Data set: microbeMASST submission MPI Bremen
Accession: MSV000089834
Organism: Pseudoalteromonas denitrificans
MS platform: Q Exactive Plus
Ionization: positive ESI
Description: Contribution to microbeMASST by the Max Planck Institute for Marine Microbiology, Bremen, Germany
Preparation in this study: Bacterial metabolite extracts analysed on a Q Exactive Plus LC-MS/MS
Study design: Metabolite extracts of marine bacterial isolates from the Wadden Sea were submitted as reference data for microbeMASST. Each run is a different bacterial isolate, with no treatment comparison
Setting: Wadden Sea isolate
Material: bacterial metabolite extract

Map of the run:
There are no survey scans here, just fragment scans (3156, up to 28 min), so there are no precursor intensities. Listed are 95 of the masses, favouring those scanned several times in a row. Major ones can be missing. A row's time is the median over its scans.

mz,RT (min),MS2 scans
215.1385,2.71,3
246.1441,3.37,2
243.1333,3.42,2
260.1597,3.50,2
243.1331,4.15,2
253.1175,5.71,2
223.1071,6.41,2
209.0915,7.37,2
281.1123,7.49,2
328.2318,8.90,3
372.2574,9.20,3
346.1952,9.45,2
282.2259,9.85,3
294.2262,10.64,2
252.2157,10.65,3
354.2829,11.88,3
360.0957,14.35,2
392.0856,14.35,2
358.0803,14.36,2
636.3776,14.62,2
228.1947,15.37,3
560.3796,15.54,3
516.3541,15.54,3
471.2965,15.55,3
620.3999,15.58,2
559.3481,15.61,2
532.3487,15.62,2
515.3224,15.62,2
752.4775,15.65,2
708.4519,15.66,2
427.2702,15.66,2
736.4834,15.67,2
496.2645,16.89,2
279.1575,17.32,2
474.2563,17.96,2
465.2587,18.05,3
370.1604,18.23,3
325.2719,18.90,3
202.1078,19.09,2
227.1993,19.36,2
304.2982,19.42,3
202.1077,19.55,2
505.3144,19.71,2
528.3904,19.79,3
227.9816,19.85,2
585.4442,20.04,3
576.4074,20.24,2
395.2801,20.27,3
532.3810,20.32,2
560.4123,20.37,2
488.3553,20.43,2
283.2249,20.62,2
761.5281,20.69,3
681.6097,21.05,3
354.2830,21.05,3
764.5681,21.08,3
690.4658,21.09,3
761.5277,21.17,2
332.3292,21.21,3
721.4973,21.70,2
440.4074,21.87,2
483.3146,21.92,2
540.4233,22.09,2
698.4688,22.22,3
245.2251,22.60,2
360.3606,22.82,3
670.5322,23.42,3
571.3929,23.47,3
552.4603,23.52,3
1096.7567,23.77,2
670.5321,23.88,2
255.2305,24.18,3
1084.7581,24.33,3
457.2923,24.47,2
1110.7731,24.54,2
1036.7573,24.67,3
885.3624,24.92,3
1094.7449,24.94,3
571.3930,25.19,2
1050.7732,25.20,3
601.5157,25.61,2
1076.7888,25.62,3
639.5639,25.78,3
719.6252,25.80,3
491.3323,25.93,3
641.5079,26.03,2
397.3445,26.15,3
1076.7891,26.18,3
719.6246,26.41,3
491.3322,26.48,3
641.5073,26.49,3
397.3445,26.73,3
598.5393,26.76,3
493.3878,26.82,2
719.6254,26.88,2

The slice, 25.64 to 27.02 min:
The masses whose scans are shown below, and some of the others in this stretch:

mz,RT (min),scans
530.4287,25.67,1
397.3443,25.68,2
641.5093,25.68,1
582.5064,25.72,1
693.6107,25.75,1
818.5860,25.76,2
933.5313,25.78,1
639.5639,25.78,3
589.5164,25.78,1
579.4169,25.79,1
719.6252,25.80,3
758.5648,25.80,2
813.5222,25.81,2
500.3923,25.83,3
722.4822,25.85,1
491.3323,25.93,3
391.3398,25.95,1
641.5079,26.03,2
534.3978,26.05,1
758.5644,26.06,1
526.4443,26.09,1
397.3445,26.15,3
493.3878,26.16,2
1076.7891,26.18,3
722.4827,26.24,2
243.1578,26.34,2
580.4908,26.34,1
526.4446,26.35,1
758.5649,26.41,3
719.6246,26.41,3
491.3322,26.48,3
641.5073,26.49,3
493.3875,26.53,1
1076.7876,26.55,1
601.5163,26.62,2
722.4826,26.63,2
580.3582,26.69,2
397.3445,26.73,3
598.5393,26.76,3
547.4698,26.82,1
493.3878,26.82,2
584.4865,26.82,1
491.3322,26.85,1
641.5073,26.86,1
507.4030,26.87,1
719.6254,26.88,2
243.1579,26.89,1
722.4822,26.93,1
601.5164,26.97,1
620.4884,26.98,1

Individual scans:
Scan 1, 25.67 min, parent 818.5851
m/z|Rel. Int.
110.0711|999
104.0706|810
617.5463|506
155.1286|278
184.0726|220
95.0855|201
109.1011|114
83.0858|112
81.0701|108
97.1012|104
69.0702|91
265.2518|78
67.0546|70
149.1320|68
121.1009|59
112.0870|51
Small ions: 155.1286 C7H15N4+, 149.1320 C11H17+, 121.1009 C9H13+, 110.0711 C5H8N3+, 109.1011 C8H13+, 104.0706 C4H10NO2+, 97.1012 C7H13+, 95.0855 C7H11+, 83.0858 C6H11+, 81.0701 C6H9+, 69.0702 C5H9+, 67.0546 C5H7+. Often a marker: 110.0711 (histidine immonium); isomers are possible.

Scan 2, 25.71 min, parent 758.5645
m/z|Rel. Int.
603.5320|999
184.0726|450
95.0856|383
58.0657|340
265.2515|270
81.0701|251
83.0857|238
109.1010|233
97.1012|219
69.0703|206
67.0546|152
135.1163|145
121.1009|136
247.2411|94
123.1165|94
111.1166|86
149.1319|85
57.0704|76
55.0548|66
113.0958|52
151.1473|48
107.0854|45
Likely formula C42H80NO8P ([M+H]+, ion C42H81NO8P+).
Fragment ions:
  55.0548: C4H7+
  57.0704: C4H9+
  58.0657: C3H8N+
  67.0546: C5H7+
  69.0703: C5H9+
  81.0701: C6H9+
  83.0857: C6H11+
  95.0856: C7H11+
  97.1012: C7H13+
  107.0854: C8H11+
  109.1010: C8H13+
  111.1166: C8H15+
  113.0958: C7H13O+
  121.1009: C9H13+
  123.1165: C9H15+
  135.1163: C10H15+
  149.1319: C11H17+
  151.1473: C11H19+
  184.0726: C5H15NO4P+
  247.2411: C18H31+
  265.2515: C18H33O+
  603.5320: C39H71O4+

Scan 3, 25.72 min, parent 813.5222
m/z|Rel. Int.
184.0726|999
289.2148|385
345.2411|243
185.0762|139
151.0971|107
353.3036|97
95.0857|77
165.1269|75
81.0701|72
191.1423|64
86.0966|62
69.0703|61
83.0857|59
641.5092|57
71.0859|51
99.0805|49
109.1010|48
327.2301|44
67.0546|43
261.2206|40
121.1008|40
Small ions: 95.0857 C7H11+, 86.0966 C5H12N+, 83.0857 C6H11+, 81.0701 C6H9+, 71.0859 C5H11+, 69.0703 C5H9+.

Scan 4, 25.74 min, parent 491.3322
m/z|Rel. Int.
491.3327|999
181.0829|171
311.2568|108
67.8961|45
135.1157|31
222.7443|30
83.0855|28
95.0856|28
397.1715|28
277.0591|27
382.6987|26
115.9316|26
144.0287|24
Best ion formula, uncertain: C27H48NaO6+.
Fragment ions:
  83.0855: C6H11+
  95.0856: C7H11+
  135.1157: C10H15+
  181.0829: C8H14NaO3+
  311.2568: C19H35O3+
  491.3327: precursor

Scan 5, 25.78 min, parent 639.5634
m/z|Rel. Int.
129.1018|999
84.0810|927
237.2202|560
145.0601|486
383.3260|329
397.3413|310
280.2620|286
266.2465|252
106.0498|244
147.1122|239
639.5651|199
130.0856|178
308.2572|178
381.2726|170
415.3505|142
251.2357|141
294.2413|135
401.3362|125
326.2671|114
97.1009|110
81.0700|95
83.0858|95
[M+H]+ of C38H74N2O5; a weak lead is 5-amino-2-(9-tridecanoyloxyicosanoylamino)pentanoic acid, CCCCCCCCCCCCC(=O)OC(CCCCCCCCCCC)CCCCCCCC(=O)NC(CCCN)C(=O)O or something close to it.
Fragment ions:
  81.0700: C6H9+
  83.0858: C6H11+
  84.0810: C5H10N+
  97.1009: C7H13+
  106.0498: C3H8NO3+
  129.1018: C6H13N2O+
  130.0856: C6H12NO2+
  145.0601: C5H9N2O3+
  147.1122: C6H15N2O2+
  237.2202: C16H29O+
  251.2357: C17H31O+
  266.2465: C17H32NO+
  280.2620: C18H34NO+
  294.2413: C18H32NO2+
  308.2572: C19H34NO2+
  326.2671: C19H36NO3+
  383.3260: C22H43N2O3+
  397.3413: C23H45N2O3+
  401.3362: C22H45N2O4+
  415.3505: C23H47N2O4+
  639.5651: precursor

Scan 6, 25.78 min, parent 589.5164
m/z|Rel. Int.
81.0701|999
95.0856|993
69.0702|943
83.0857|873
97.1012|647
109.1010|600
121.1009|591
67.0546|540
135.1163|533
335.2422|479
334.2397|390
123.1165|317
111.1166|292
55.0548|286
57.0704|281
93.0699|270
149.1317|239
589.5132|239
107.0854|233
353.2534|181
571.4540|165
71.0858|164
Likely formula C38H70O5 ([M+H-H2O]+, ion C38H69O4+).
Fragment ions:
  55.0548: C4H7+
  57.0704: C4H9+
  67.0546: C5H7+
  69.0702: C5H9+
  71.0858: C5H11+
  81.0701: C6H9+
  83.0857: C6H11+
  93.0699: C7H9+
  95.0856: C7H11+
  97.1012: C7H13+
  107.0854: C8H11+
  109.1010: C8H13+
  111.1166: C8H15+
  121.1009: C9H13+
  123.1165: C9H15+
  135.1163: C10H15+
  149.1317: C11H17+
  589.5132: precursor

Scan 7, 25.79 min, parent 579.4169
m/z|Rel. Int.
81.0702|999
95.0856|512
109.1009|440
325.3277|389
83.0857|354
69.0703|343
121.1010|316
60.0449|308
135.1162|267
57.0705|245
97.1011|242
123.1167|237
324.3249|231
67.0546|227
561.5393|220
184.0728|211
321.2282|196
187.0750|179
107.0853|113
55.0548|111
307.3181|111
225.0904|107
Small ions: 135.1162 C10H15+, 123.1167 C9H15+, 121.1010 C9H13+, 109.1009 C8H13+, 107.0853 C8H11+, 97.1011 C7H13+, 95.0856 C7H11+, 83.0857 C6H11+, 81.0702 C6H9+, 69.0703 C5H9+, 67.0546 C5H7+, 60.0449 C2H6NO+, 57.0705 C4H9+, 55.0548 C4H7+.

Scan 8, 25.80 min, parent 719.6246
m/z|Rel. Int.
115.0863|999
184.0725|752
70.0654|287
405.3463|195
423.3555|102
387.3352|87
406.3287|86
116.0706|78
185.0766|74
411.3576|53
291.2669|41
Small ions: 116.0706 C5H10NO2+, 115.0863 C5H11N2O+, 70.0654 C4H8N+. Often a marker: 70.0654 (proline immonium); isomers are possible.

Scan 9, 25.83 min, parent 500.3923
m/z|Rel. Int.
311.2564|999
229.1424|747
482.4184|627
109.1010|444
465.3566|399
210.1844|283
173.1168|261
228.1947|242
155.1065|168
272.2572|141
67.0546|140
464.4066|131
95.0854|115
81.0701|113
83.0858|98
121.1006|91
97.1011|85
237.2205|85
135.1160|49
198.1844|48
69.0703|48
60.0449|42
Ion formula C28H54NO6+; adduct and structure open.
Fragment ions:
  67.0546: C5H7+
  69.0703: C5H9+
  81.0701: C6H9+
  83.0858: C6H11+
  95.0854: C7H11+
  97.1011: C7H13+
  109.1010: C8H13+
  121.1006: C9H13+
  135.1160: C10H15+
  155.1065: C9H15O2+
  173.1168: C9H17O3+
  198.1844: C12H24NO+
  210.1844: C13H24NO+
  228.1947: C13H26NO2+
  229.1424: C12H21O4+
  237.2205: C16H29O+
  272.2572: C16H34NO2+
  311.2564: C19H35O3+
  465.3566: C28H49O5+ (loss of H2O + NH3)

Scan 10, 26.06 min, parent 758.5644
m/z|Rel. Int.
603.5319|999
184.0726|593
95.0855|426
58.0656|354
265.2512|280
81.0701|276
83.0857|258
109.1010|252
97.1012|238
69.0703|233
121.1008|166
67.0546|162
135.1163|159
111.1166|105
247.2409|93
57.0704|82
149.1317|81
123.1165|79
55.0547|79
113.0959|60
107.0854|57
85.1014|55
phosphatidylcholine; PC 34:2; C42H80NO8P; [M+H]+.
Fragment ions:
  55.0547: C4H7+
  57.0704: C4H9+
  58.0656: C3H8N+
  67.0546: C5H7+
  69.0703: C5H9+
  81.0701: C6H9+
  83.0857: C6H11+
  85.1014: C6H13+
  95.0855: C7H11+
  97.1012: C7H13+
  107.0854: C8H11+
  109.1010: C8H13+
  111.1166: C8H15+
  113.0959: C7H13O+
  121.1008: C9H13+
  123.1165: C9H15+
  135.1163: C10H15+
  149.1317: C11H17+
  184.0726: C5H15NO4P+
  247.2409: C18H31+
  265.2512: C18H33O+
  603.5319: C39H71O4+

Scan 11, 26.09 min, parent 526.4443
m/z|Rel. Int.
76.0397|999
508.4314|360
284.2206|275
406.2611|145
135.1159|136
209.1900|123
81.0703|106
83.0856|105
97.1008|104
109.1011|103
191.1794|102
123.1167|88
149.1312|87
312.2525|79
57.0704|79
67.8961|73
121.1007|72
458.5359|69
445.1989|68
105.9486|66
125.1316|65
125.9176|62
Likely formula C31H59NO5 ([M+H]+, ion C31H60NO5+). Likely class: Carboxylic acids and derivatives.
Fragment ions:
  57.0704: C4H9+
  76.0397: C2H6NO2+
  81.0703: C6H9+
  83.0856: C6H11+
  97.1008: C7H13+
  109.1011: C8H13+
  121.1007: C9H13+
  123.1167: C9H15+
  125.1316: C9H17+
  135.1159: C10H15+
  191.1794: C14H23+
  209.1900: C14H25O+
  284.2206: C16H30NO3+
  312.2525: C18H34NO3+
Possible structures for C31H59NO5 [M+H]+ (probability):
  2-(8-pentadecanoyloxytetradecanoylamino)acetic acid, CCCCCCCCCCCCCCC(=O)OC(CCCCCC)CCCCCCC(=O)NCC(=O)O 16%
  CCCCCCCCCCCC(CC(=O)NCC(=O)O)OC(=O)CCCCCCCCCCCC(C)C (in silico) 13%
  other 71%

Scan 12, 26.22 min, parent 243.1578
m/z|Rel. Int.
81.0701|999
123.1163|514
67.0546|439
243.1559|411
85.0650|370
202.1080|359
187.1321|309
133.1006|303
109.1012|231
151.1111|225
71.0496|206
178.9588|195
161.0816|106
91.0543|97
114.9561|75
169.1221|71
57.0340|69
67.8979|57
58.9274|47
Ion formula C13H23O4+; adduct and structure open.
Fragment ions:
  57.0340: C3H5O+
  67.0546: C5H7+
  71.0496: C4H7O+
  81.0701: C6H9+
  85.0650: C5H9O+
  91.0543: C7H7+
  109.1012: C8H13+
  123.1163: C9H15+
  133.1006: C10H13+
  151.1111: C10H15O+ (loss of C3H8O3)
  161.0816: C7H13O4+ (loss of C6H10)
  169.1221: C10H17O2+ (loss of C3H6O2)
  187.1321: C10H19O3+ (loss of C3H4O)
  243.1559: precursor
Possible structures for C13H22O4 [M+H]+ (probability):
  O=C(CCCCCCCC1CO1)OCC1CO1 (in silico) 8%
  other 92%

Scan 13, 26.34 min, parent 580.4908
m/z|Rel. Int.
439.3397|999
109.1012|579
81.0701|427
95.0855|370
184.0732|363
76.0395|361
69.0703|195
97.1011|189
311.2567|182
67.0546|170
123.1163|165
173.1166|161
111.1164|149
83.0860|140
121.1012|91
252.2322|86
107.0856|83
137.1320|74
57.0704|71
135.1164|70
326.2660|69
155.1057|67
Precursor ion composition C35H66NO5+; no structure assigned.
Fragment ions:
  57.0704: C4H9+
  67.0546: C5H7+
  69.0703: C5H9+
  81.0701: C6H9+
  83.0860: C6H11+
  95.0855: C7H11+
  97.1011: C7H13+
  107.0856: C8H11+
  109.1012: C8H13+
  111.1164: C8H15+
  121.1012: C9H13+
  123.1163: C9H15+
  135.1164: C10H15+
  137.1320: C10H17+
  155.1057: C9H15O2+
  173.1166: C9H17O3+
  252.2322: C16H30NO+
  311.2567: C19H35O3+
  439.3397: C26H47O5+

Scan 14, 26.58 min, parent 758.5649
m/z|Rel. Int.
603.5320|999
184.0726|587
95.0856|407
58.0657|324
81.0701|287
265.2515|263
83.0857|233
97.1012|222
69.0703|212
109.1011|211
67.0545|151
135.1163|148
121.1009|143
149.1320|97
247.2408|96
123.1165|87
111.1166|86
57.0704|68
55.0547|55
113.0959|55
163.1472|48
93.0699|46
[M+H]+ of PC 34:2, C42H80NO8P (rule-based lipid annotation).
Fragment ions:
  55.0547: C4H7+
  57.0704: C4H9+
  58.0657: C3H8N+
  67.0545: C5H7+
  69.0703: C5H9+
  81.0701: C6H9+
  83.0857: C6H11+
  93.0699: C7H9+
  95.0856: C7H11+
  97.1012: C7H13+
  109.1011: C8H13+
  111.1166: C8H15+
  113.0959: C7H13O+
  121.1009: C9H13+
  123.1165: C9H15+
  135.1163: C10H15+
  149.1320: C11H17+
  163.1472: C12H19+
  184.0726: C5H15NO4P+
  247.2408: C18H31+
  265.2515: C18H33O+
  603.5320: C39H71O4+

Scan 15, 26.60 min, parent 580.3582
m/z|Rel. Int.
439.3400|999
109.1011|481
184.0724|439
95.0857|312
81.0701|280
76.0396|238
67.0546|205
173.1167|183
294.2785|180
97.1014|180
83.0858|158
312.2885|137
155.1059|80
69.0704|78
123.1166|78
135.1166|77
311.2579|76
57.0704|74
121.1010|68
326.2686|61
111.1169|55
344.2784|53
Ion formula C28H55NO9P+; adduct and structure open.
Fragment ions:
  57.0704: C4H9+
  67.0546: C5H7+
  69.0704: C5H9+
  76.0396: C2H6NO2+
  81.0701: C6H9+
  83.0858: C6H11+
  95.0857: C7H11+
  97.1014: C7H13+
  109.1011: C8H13+
  111.1169: C8H15+
  121.1010: C9H13+
  123.1166: C9H15+
  135.1166: C10H15+
  155.1059: C9H15O2+
  173.1167: C9H17O3+
  184.0724: C5H15NO4P+
  294.2785: C19H36NO+
  311.2579: C19H35O3+
  312.2885: C19H38NO2+
  326.2686: C19H36NO3+
  344.2784: C19H38NO4+
  439.3400: C26H47O5+

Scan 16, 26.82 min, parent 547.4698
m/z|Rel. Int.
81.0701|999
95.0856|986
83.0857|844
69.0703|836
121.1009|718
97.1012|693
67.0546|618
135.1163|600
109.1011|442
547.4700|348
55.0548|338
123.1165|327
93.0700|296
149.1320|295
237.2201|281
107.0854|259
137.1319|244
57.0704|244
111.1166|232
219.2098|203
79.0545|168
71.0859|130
Likely formula C35H64O5 ([M+H-H2O]+, ion C35H63O4+).
Fragment ions:
  55.0548: C4H7+
  57.0704: C4H9+
  67.0546: C5H7+
  69.0703: C5H9+
  71.0859: C5H11+
  79.0545: C6H7+
  81.0701: C6H9+
  83.0857: C6H11+
  93.0700: C7H9+
  95.0856: C7H11+
  97.1012: C7H13+
  107.0854: C8H11+
  109.1011: C8H13+
  111.1166: C8H15+
  121.1009: C9H13+
  123.1165: C9H15+
  135.1163: C10H15+
  137.1319: C10H17+
  149.1320: C11H17+
  219.2098: C16H27+
  237.2201: C16H29O+
  547.4700: precursor

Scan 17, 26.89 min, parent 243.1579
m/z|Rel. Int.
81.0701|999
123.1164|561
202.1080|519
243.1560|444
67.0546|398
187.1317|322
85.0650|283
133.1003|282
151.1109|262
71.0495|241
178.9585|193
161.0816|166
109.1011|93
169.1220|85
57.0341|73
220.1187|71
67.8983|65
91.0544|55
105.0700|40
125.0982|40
Ion formula C13H23O4+; adduct and structure open.
Fragment ions:
  57.0341: C3H5O+
  67.0546: C5H7+
  71.0495: C4H7O+
  81.0701: C6H9+
  85.0650: C5H9O+
  91.0544: C7H7+
  105.0700: C8H9+
  109.1011: C8H13+
  123.1164: C9H15+
  133.1003: C10H13+
  151.1109: C10H15O+ (loss of C3H8O3)
  169.1220: C10H17O2+ (loss of C3H6O2)
  187.1317: C10H19O3+ (loss of C3H4O)
  243.1560: precursor
Possible structures for C13H22O4 [M+H]+ (probability):
  O=C(CCCCCCCC1CO1)OCC1CO1 (in silico) 8%
  other 92%

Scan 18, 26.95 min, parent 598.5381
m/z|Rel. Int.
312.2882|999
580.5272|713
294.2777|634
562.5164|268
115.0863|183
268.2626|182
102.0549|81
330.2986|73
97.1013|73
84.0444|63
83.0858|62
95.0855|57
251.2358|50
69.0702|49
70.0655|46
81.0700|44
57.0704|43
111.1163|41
Likely formula C36H71NO5 ([M+H]+, ion C36H72NO5+).
Fragment ions:
  57.0704: C4H9+
  69.0702: C5H9+
  70.0655: C4H8N+
  81.0700: C6H9+
  83.0858: C6H11+
  84.0444: C4H6NO+
  95.0855: C7H11+
  97.1013: C7H13+
  102.0549: C4H8NO2+
  111.1163: C8H15+
  251.2358: C17H31O+
  268.2626: C17H34NO+
  294.2777: C19H36NO+
  312.2882: C19H38NO2+
  330.2986: C19H40NO3+
  562.5164: C36H68NO3+ (loss of 2 H2O)
  580.5272: C36H70NO4+ (loss of H2O)

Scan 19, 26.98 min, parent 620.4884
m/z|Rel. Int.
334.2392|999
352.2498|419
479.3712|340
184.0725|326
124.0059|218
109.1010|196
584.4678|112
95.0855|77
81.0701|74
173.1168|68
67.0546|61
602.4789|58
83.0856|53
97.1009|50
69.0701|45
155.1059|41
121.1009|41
Formula C34H69NO6S ([M+H]+), rings plus double bonds: 1. No structure assigned.
Fragment ions:
  67.0546: C5H7+
  69.0701: C5H9+
  81.0701: C6H9+
  83.0856: C6H11+
  95.0855: C7H11+
  97.1009: C7H13+
  109.1010: C8H13+
  121.1009: C9H13+
  124.0059: C2H6NO3S+
  155.1059: C9H15O2+
  173.1168: C9H17O3+
  334.2392: C17H36NO3S+
  352.2498: C17H38NO4S+
  584.4678: C34H66NO4S+ (loss of 2 H2O)
  602.4789: C34H68NO5S+ (loss of H2O)

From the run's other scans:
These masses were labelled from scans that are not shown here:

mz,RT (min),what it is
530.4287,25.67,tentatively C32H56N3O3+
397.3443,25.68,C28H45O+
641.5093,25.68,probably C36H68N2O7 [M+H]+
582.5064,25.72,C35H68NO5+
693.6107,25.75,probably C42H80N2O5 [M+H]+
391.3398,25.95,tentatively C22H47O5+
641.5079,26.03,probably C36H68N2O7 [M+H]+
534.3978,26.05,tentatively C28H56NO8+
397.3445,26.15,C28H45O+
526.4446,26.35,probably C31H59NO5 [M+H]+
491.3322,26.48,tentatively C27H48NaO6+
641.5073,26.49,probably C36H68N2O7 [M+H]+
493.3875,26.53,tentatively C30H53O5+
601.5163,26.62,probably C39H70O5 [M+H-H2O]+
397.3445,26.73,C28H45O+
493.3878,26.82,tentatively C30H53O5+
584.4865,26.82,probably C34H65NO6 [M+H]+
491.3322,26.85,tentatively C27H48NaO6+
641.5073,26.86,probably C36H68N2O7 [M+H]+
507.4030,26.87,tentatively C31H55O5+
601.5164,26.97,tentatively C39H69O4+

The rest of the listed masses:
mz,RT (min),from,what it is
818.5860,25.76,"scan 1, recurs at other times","no label (perhaps background, or a peak's tail)"
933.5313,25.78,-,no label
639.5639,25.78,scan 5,"tentatively 5-amino-2-(9-tridecanoyloxyicosanoylamino)pentanoic acid or an isomer, C38H74N2O5 [M+H]+"
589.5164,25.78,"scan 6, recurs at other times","probably C38H70O5 [M+H-H2O]+ (perhaps background, or a peak's tail)"
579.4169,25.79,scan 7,no label
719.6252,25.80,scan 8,no label
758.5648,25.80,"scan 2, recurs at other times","probably C42H80NO8P [M+H]+ (perhaps background, or a peak's tail)"
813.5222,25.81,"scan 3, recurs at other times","no label (perhaps background, or a peak's tail)"
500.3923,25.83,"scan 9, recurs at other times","C28H54NO6+ (perhaps background, or a peak's tail)"
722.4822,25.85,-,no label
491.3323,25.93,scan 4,tentatively C27H48NaO6+
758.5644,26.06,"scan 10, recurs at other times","PC 34:2, C42H80NO8P [M+H]+ (perhaps background, or a peak's tail)"
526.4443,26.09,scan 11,probably C31H59NO5 [M+H]+
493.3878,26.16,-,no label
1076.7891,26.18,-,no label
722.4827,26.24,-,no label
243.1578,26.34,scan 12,C13H23O4+
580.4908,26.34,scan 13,C35H66NO5+
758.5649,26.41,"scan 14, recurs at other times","PC 34:2, C42H80NO8P [M+H]+ (perhaps background, or a peak's tail)"
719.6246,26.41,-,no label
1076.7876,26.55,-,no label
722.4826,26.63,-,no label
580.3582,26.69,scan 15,C28H55NO9P+
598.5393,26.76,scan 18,probably C36H71NO5 [M+H]+
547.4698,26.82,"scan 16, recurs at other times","probably C35H64O5 [M+H-H2O]+ (perhaps background, or a peak's tail)"
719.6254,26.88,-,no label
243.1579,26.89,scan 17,C13H23O4+
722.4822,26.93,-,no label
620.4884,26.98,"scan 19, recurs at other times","probably C34H69NO6S [M+H]+ (perhaps background, or a peak's tail)"